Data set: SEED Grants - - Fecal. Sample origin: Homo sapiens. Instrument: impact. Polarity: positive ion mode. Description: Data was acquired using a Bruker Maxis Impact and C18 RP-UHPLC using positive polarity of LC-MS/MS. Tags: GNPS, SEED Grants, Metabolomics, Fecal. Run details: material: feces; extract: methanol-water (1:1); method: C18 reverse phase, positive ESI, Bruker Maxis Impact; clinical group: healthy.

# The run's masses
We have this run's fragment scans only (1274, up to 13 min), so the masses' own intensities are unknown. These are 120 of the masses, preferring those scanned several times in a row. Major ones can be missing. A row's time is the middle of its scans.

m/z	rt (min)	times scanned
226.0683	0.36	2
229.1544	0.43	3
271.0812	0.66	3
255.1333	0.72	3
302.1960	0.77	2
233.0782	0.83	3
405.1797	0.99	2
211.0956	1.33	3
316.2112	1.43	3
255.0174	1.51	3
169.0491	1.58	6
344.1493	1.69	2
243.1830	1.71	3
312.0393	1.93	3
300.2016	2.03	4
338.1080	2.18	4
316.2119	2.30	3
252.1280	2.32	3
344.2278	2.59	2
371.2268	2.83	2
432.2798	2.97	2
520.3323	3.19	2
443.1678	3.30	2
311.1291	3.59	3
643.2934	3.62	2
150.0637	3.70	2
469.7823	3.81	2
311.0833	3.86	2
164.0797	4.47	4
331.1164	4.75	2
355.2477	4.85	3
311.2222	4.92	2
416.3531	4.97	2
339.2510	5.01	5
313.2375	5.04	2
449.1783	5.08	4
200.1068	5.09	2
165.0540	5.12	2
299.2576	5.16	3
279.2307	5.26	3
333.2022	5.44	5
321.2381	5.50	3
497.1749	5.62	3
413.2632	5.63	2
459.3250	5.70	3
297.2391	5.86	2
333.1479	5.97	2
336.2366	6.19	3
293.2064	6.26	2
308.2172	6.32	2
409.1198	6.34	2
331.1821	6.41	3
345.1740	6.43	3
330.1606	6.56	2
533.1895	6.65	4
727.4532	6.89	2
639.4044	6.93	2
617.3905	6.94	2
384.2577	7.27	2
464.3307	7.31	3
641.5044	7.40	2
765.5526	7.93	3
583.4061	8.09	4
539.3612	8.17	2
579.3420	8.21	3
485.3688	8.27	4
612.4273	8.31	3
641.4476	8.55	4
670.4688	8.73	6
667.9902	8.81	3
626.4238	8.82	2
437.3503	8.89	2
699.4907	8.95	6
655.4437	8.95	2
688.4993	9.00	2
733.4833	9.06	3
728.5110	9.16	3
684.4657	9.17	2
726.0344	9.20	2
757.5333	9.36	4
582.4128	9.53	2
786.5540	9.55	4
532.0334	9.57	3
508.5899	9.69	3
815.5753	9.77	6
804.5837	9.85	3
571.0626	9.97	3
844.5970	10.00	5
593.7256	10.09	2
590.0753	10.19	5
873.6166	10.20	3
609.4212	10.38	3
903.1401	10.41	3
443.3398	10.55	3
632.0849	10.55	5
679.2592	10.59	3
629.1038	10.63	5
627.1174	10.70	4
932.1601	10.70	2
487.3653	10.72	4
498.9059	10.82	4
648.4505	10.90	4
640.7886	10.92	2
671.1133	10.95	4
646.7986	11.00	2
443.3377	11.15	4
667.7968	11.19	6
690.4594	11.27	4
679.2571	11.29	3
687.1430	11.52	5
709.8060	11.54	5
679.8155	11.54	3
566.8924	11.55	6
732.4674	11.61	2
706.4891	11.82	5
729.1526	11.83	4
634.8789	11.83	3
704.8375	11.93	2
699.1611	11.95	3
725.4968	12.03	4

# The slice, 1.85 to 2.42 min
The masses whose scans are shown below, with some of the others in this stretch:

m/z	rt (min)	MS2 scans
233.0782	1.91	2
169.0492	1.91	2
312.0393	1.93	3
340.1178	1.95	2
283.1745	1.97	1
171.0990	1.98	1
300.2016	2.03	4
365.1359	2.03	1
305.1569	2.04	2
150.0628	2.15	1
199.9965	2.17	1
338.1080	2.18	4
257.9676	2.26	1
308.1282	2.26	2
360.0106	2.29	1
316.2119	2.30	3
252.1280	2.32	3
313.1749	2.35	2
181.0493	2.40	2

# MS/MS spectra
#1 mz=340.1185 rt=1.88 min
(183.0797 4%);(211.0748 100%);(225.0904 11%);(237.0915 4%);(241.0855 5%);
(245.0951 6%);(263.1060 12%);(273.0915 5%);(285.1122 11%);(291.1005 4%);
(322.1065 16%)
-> Ion formula probably C19H18NO5+.
Fragment ions:
- 322.1065 C19H16NO4+
- 285.1122 C17H17O4+
- 263.1060 C18H15O2+
- 245.0951 C18H13O+
- 241.0855 C15H13O3+
- 237.0915 C16H13O2+
- 225.0904 C15H13O2+
- 211.0748 C14H11O2+
- 183.0797 C13H11O+

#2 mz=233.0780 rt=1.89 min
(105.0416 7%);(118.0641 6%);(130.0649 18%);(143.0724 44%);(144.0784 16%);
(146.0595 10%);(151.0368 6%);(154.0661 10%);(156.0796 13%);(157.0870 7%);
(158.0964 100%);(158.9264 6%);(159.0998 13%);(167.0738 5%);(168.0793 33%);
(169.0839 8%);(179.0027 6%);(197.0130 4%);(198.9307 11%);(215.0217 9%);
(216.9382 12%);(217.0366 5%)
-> Ion formula probably C11H14NaO4+. Another ion of the same compound would help confirm this. Some main peaks are unassigned, so the spectrum may be mixed.

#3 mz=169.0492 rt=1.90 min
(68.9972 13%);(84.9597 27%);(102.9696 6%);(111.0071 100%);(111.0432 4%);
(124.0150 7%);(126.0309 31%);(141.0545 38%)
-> Tentatively 2,6-Dimethoxyquinone, COC1=CC(=O)C=C(OC)C1=O (C8H8O4, [M+H]+). Likely class: Organooxygen compounds.
Candidates for C8H8O4 [M+H]+, with the chance of each:
- 59% 2,6-Dimethoxyquinone, COC1=CC(=O)C=C(OC)C1=O
- 14% 2,5-Dimethoxy-1,4-benzoquinone, COC1=CC(=O)C(OC)=CC1=O
- 5% 4,5-dimethoxycyclohexa-3,5-diene-1,2-dione, COC1=CC(=O)C(=O)C=C1OC
- 4% 3,5-dimethoxycyclohexa-3,5-diene-1,2-dione, COC1=CC(=O)C(=O)C(OC)=C1
- 18% other
Fragment ions:
- 141.0545 C7H9O3+
- 111.0432 C6H7O2+
- 111.0071 C5H3O3+
- 68.9972 C3HO2+

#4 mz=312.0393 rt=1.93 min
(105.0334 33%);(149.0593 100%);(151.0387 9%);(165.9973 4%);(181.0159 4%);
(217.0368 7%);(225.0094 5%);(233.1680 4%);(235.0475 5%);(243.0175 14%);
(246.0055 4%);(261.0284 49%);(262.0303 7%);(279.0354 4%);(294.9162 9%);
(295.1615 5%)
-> Tentative formulas, best first: C9H14NO9S+, score 0.11.

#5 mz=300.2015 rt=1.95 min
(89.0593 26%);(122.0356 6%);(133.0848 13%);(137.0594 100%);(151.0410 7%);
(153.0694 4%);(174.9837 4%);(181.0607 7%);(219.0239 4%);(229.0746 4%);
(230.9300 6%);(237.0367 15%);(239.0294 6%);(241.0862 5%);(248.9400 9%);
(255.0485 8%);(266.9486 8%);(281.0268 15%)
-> [M+NH4]+ of C12H26O7, probably Hexaethylene glycol, OCCOCCOCCOCCOCCOCCO. A better scan would help confirm this.
Candidates for C12H26O7 [M+NH4]+, with the chance of each:
- 79% Hexaethylene glycol, OCCOCCOCCOCCOCCOCCO
- 21% other
Fragment ions:
- 137.0594 C8H9O2+
- 133.0848 C6H13O3+
- 89.0593 C4H9O2+

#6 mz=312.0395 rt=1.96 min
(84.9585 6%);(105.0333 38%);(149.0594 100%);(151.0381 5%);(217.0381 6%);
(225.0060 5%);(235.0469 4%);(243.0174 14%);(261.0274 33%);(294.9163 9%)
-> Unassigned.

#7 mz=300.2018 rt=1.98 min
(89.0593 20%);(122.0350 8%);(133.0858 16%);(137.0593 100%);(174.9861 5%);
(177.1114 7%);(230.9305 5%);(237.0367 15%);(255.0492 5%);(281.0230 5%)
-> [M+NH4]+ of C12H26O7, probably Hexaethylene glycol, OCCOCCOCCOCCOCCOCCO. A better scan would help confirm this.
Candidates for C12H26O7 [M+NH4]+, with the chance of each:
- 80% Hexaethylene glycol, OCCOCCOCCOCCOCCOCCO
- 20% other
Fragment ions:
- 137.0593 C8H9O2+
- 133.0858 C6H13O3+
- 89.0593 C4H9O2+

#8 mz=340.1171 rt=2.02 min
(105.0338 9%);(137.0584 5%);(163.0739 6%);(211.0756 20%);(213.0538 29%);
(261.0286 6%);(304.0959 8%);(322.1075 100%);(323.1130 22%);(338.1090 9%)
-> Likely formula C19H17NO5 ([M+H]+, ion C19H18NO5+).
Fragment ions:
- 322.1075 C19H16NO4+
- 304.0959 C19H14NO3+
- 213.0538 C13H9O3+
- 211.0756 C14H11O2+
- 163.0739 C10H11O2+
- 137.0584 C8H9O2+
- 105.0338 C7H5O+

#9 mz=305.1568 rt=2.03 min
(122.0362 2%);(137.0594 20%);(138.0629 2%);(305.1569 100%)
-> Comes out with scan 5, and the two masses fit one molecule, C12H26O7, as [M+NH4]+ there and [M+Na]+ here. [M+Na]+ of C12H26O7, probably Hexaethylene glycol, OCCOCCOCCOCCOCCOCCO. Another ion of the same compound would help confirm this.
Fragment ions:
- 305.1569 C12H26NaO7+ precursor
- 137.0594 C8H9O2+

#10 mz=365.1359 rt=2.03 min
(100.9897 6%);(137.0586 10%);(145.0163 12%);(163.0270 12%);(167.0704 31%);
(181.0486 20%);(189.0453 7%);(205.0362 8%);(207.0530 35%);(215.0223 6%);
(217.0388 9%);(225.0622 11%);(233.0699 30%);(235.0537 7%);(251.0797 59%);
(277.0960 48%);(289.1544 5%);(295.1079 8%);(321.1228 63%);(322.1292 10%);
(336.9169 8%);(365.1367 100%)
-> Likely metal adduct ion.

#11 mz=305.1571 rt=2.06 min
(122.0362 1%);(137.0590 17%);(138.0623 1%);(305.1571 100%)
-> Elutes with scan 5, and together they fit one molecule, C12H26O7, as [M+NH4]+ there and [M+Na]+ here. [M+Na]+ of C12H26O7, probably Hexaethylene glycol, OCCOCCOCCOCCOCCOCCO. Another ion of the same compound would help confirm this.
Fragment ions:
- 305.1571 C12H26NaO7+ precursor
- 137.0590 C8H9O2+

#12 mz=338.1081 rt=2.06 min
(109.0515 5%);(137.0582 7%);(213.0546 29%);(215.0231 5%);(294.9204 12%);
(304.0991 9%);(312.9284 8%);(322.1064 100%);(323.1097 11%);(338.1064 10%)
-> Tentative formulas, best first: C16H20NO5S+, score 0.10.

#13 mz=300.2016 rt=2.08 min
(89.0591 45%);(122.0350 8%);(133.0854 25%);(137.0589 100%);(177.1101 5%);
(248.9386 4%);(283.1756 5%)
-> [M+NH4]+ of C12H26O7, probably Hexaethylene glycol, OCCOCCOCCOCCOCCOCCO. Likely class: Organooxygen compounds.
Candidates for C12H26O7 [M+NH4]+, with the chance of each:
- 83% Hexaethylene glycol, OCCOCCOCCOCCOCCOCCO
- 17% other
Fragment ions:
- 283.1756 C12H27O7+
- 137.0589 C8H9O2+
- 133.0854 C6H13O3+
- 89.0591 C4H9O2+

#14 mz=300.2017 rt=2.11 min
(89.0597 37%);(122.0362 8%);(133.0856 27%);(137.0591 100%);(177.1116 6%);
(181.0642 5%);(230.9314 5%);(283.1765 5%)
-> [M+NH4]+ of C12H26O7, probably Hexaethylene glycol, OCCOCCOCCOCCOCCOCCO. Likely class: Organooxygen compounds.
Candidates for C12H26O7 [M+NH4]+, with the chance of each:
- 82% Hexaethylene glycol, OCCOCCOCCOCCOCCOCCO
- 18% other
Fragment ions:
- 283.1765 C12H27O7+
- 137.0591 C8H9O2+
- 133.0856 C6H13O3+
- 89.0597 C4H9O2+

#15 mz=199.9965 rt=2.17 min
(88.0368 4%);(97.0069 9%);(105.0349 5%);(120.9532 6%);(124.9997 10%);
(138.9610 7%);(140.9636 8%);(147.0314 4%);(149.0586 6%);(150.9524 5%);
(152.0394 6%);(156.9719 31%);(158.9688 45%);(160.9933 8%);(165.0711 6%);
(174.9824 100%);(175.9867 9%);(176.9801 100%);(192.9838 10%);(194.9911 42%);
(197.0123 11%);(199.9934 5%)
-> Likely inorganic or metal-containing ion.

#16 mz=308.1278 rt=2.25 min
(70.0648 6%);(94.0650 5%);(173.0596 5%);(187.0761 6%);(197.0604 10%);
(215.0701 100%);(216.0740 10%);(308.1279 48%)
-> By mass alone: 70.0648 C4H8N+.

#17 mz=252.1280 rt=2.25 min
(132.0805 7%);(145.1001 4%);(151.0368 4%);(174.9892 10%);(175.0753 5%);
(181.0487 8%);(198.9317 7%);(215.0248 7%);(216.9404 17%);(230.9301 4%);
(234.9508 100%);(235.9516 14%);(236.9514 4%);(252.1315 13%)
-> Likely inorganic or metal-containing ion.

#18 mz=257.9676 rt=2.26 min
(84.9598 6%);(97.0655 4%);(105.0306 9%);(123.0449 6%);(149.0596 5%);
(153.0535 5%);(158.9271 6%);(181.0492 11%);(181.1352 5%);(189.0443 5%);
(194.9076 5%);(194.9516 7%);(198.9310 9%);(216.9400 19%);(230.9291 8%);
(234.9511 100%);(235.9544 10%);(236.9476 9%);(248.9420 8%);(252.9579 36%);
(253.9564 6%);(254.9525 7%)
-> Likely inorganic or metal-containing ion.

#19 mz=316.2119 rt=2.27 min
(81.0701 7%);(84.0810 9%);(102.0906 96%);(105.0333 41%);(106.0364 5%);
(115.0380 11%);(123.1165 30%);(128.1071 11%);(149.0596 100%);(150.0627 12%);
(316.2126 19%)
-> Likely formula C16H29NO5 ([M+H]+, ion C16H30NO5+). Likely class: Fatty Acyls.
Candidates for C16H29NO5 [M+H]+, with the chance of each:
- 21% COC(=O)CCC(=O)OCCN1C(C)(C)CC(O)CC1(C)C
- 6% COC(=O)CCC(=O)OC1CC(C)(C)N(CCO)C(C)(C)C1 (in silico)
- 73% other
Fragment ions:
- 316.2126 C16H30NO5+ precursor
- 149.0596 C9H9O2+
- 128.1071 C7H14NO+
- 123.1165 C9H15+
- 115.0380 C5H7O3+
- 105.0333 C7H5O+
- 102.0906 C5H12NO+
- 84.0810 C5H10N+
- 81.0701 C6H9+

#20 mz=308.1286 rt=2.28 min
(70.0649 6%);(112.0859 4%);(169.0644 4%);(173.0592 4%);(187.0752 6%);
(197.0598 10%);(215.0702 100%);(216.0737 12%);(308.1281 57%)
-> Tentative formulas, best first: C11H22N3O5S+, score 0.30. By mass alone: 70.0649 C4H8N+.

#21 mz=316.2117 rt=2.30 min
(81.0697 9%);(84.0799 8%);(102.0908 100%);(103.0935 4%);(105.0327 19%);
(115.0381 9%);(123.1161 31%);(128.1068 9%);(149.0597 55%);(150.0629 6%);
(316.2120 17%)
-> Likely formula C16H29NO5 ([M+H]+, ion C16H30NO5+). Likely class: Fatty Acyls.
Candidates for C16H29NO5 [M+H]+, with the chance of each:
- 21% COC(=O)CCC(=O)OCCN1C(C)(C)CC(O)CC1(C)C
- 6% COC(=O)CCC(=O)OC1CC(C)(C)N(CCO)C(C)(C)C1 (in silico)
- 73% other
Fragment ions:
- 316.2120 C16H30NO5+ precursor
- 149.0597 C9H9O2+
- 128.1068 C7H14NO+
- 123.1161 C9H15+
- 115.0381 C5H7O3+
- 105.0327 C7H5O+
- 102.0908 C5H12NO+
- 84.0799 C5H10N+
- 81.0697 C6H9+

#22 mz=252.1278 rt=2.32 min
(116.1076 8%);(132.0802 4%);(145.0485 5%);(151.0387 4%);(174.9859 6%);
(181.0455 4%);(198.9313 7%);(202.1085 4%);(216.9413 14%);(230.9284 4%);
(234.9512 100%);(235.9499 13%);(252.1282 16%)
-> Likely inorganic or metal-containing ion.

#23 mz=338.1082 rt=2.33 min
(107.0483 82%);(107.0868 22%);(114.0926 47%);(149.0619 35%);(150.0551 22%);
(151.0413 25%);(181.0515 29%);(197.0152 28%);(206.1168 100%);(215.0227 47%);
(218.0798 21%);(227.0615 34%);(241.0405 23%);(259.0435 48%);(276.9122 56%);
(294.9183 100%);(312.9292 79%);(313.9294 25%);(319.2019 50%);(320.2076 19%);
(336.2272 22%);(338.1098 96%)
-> By mass alone: 114.0926 C6H12NO+, 107.0868 C8H11+.

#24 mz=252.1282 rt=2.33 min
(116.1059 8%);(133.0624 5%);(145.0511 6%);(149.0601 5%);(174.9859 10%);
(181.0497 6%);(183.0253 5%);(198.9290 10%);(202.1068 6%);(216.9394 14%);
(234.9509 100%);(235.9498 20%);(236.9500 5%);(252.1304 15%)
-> Likely inorganic or metal-containing ion.

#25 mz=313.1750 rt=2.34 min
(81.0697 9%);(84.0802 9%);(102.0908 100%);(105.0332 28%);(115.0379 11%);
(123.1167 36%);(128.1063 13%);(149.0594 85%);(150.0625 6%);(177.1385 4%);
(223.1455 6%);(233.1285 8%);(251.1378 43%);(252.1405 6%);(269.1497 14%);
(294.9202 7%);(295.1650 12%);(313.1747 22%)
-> Ion formula probably C15H25N2O5+. A better scan would help confirm this.
Fragment ions:
- 313.1747 C15H25N2O5+ precursor
- 295.1650 C15H23N2O4+
- 269.1497 C13H21N2O4+
- 251.1378 C13H19N2O3+
- 233.1285 C13H17N2O2+
- 223.1455 C12H19N2O2+
- 177.1385 C11H17N2+
- 149.0594 C9H9O2+
- 128.1063 C7H14NO+
- 123.1167 C9H15+
- 115.0379 C5H7O3+
- 105.0332 C7H5O+
- 102.0908 C5H12NO+
- 84.0802 C5H10N+
- 81.0697 C6H9+

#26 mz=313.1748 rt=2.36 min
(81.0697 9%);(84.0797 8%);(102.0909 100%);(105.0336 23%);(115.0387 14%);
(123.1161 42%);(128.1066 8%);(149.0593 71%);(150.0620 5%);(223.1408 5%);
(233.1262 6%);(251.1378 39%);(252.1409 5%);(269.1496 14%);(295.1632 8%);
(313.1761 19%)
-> Ion formula probably C15H25N2O5+. A better scan would help confirm this.
Fragment ions:
- 313.1761 C15H25N2O5+ precursor
- 295.1632 C15H23N2O4+
- 269.1496 C13H21N2O4+
- 251.1378 C13H19N2O3+
- 233.1262 C13H17N2O2+
- 149.0593 C9H9O2+
- 128.1066 C7H14NO+
- 123.1161 C9H15+
- 115.0387 C5H7O3+
- 105.0336 C7H5O+
- 102.0909 C5H12NO+
- 84.0797 C5H10N+
- 81.0697 C6H9+

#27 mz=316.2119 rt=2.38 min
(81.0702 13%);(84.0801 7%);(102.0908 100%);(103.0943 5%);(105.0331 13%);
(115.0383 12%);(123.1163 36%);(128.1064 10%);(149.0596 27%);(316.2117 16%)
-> Likely formula C16H29NO5 ([M+H]+, ion C16H30NO5+). Likely class: Fatty Acyls.
Candidates for C16H29NO5 [M+H]+, with the chance of each:
- 21% COC(=O)CCC(=O)OCCN1C(C)(C)CC(O)CC1(C)C
- 6% COC(=O)CCC(=O)OC1CC(C)(C)N(CCO)C(C)(C)C1 (in silico)
- 73% other
Fragment ions:
- 316.2117 C16H30NO5+ precursor
- 149.0596 C9H9O2+
- 128.1064 C7H14NO+
- 123.1163 C9H15+
- 115.0383 C5H7O3+
- 105.0331 C7H5O+
- 102.0908 C5H12NO+
- 84.0801 C5H10N+
- 81.0702 C6H9+

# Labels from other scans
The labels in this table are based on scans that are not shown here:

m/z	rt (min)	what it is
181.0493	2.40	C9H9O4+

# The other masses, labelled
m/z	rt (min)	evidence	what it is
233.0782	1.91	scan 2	tentatively C11H14NaO4+ (the spectrum may be mixed)
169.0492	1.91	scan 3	tentatively 2,6-Dimethoxyquinone, C8H8O4 [M+H]+
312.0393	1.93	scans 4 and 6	unknown
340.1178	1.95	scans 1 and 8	probably C19H17NO5 [M+H]+
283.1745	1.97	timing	probably [M+H]+ of the molecule that gives 300.2016 (likely Hexaethylene glycol), usually a lab contaminant
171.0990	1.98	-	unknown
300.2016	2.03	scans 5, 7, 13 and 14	likely Hexaethylene glycol, C12H26O7 [M+NH4]+, usually a lab contaminant
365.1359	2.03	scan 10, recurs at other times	probably a metal adduct ion (perhaps background, or a peak's tail)
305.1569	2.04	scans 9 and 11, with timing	probably [M+Na]+ of the molecule that gives 300.2016 (likely Hexaethylene glycol), usually a lab contaminant
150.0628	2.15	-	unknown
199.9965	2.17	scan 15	probably an inorganic or metal-containing ion
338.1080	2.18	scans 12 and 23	unknown
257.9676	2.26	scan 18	probably an inorganic or metal-containing ion
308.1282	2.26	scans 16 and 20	unknown
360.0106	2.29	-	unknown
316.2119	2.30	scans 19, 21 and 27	probably C16H29NO5 [M+H]+
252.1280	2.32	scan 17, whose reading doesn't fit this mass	unknown
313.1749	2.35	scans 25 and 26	tentatively C15H25N2O5+

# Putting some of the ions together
- At 2.03 min, 3 masses probably come from one molecule, likely Hexaethylene glycol (C12H26O7), usually a lab contaminant: 300.2016 [M+NH4]+, 283.1745 [M+H]+ and 305.1569 [M+Na]+.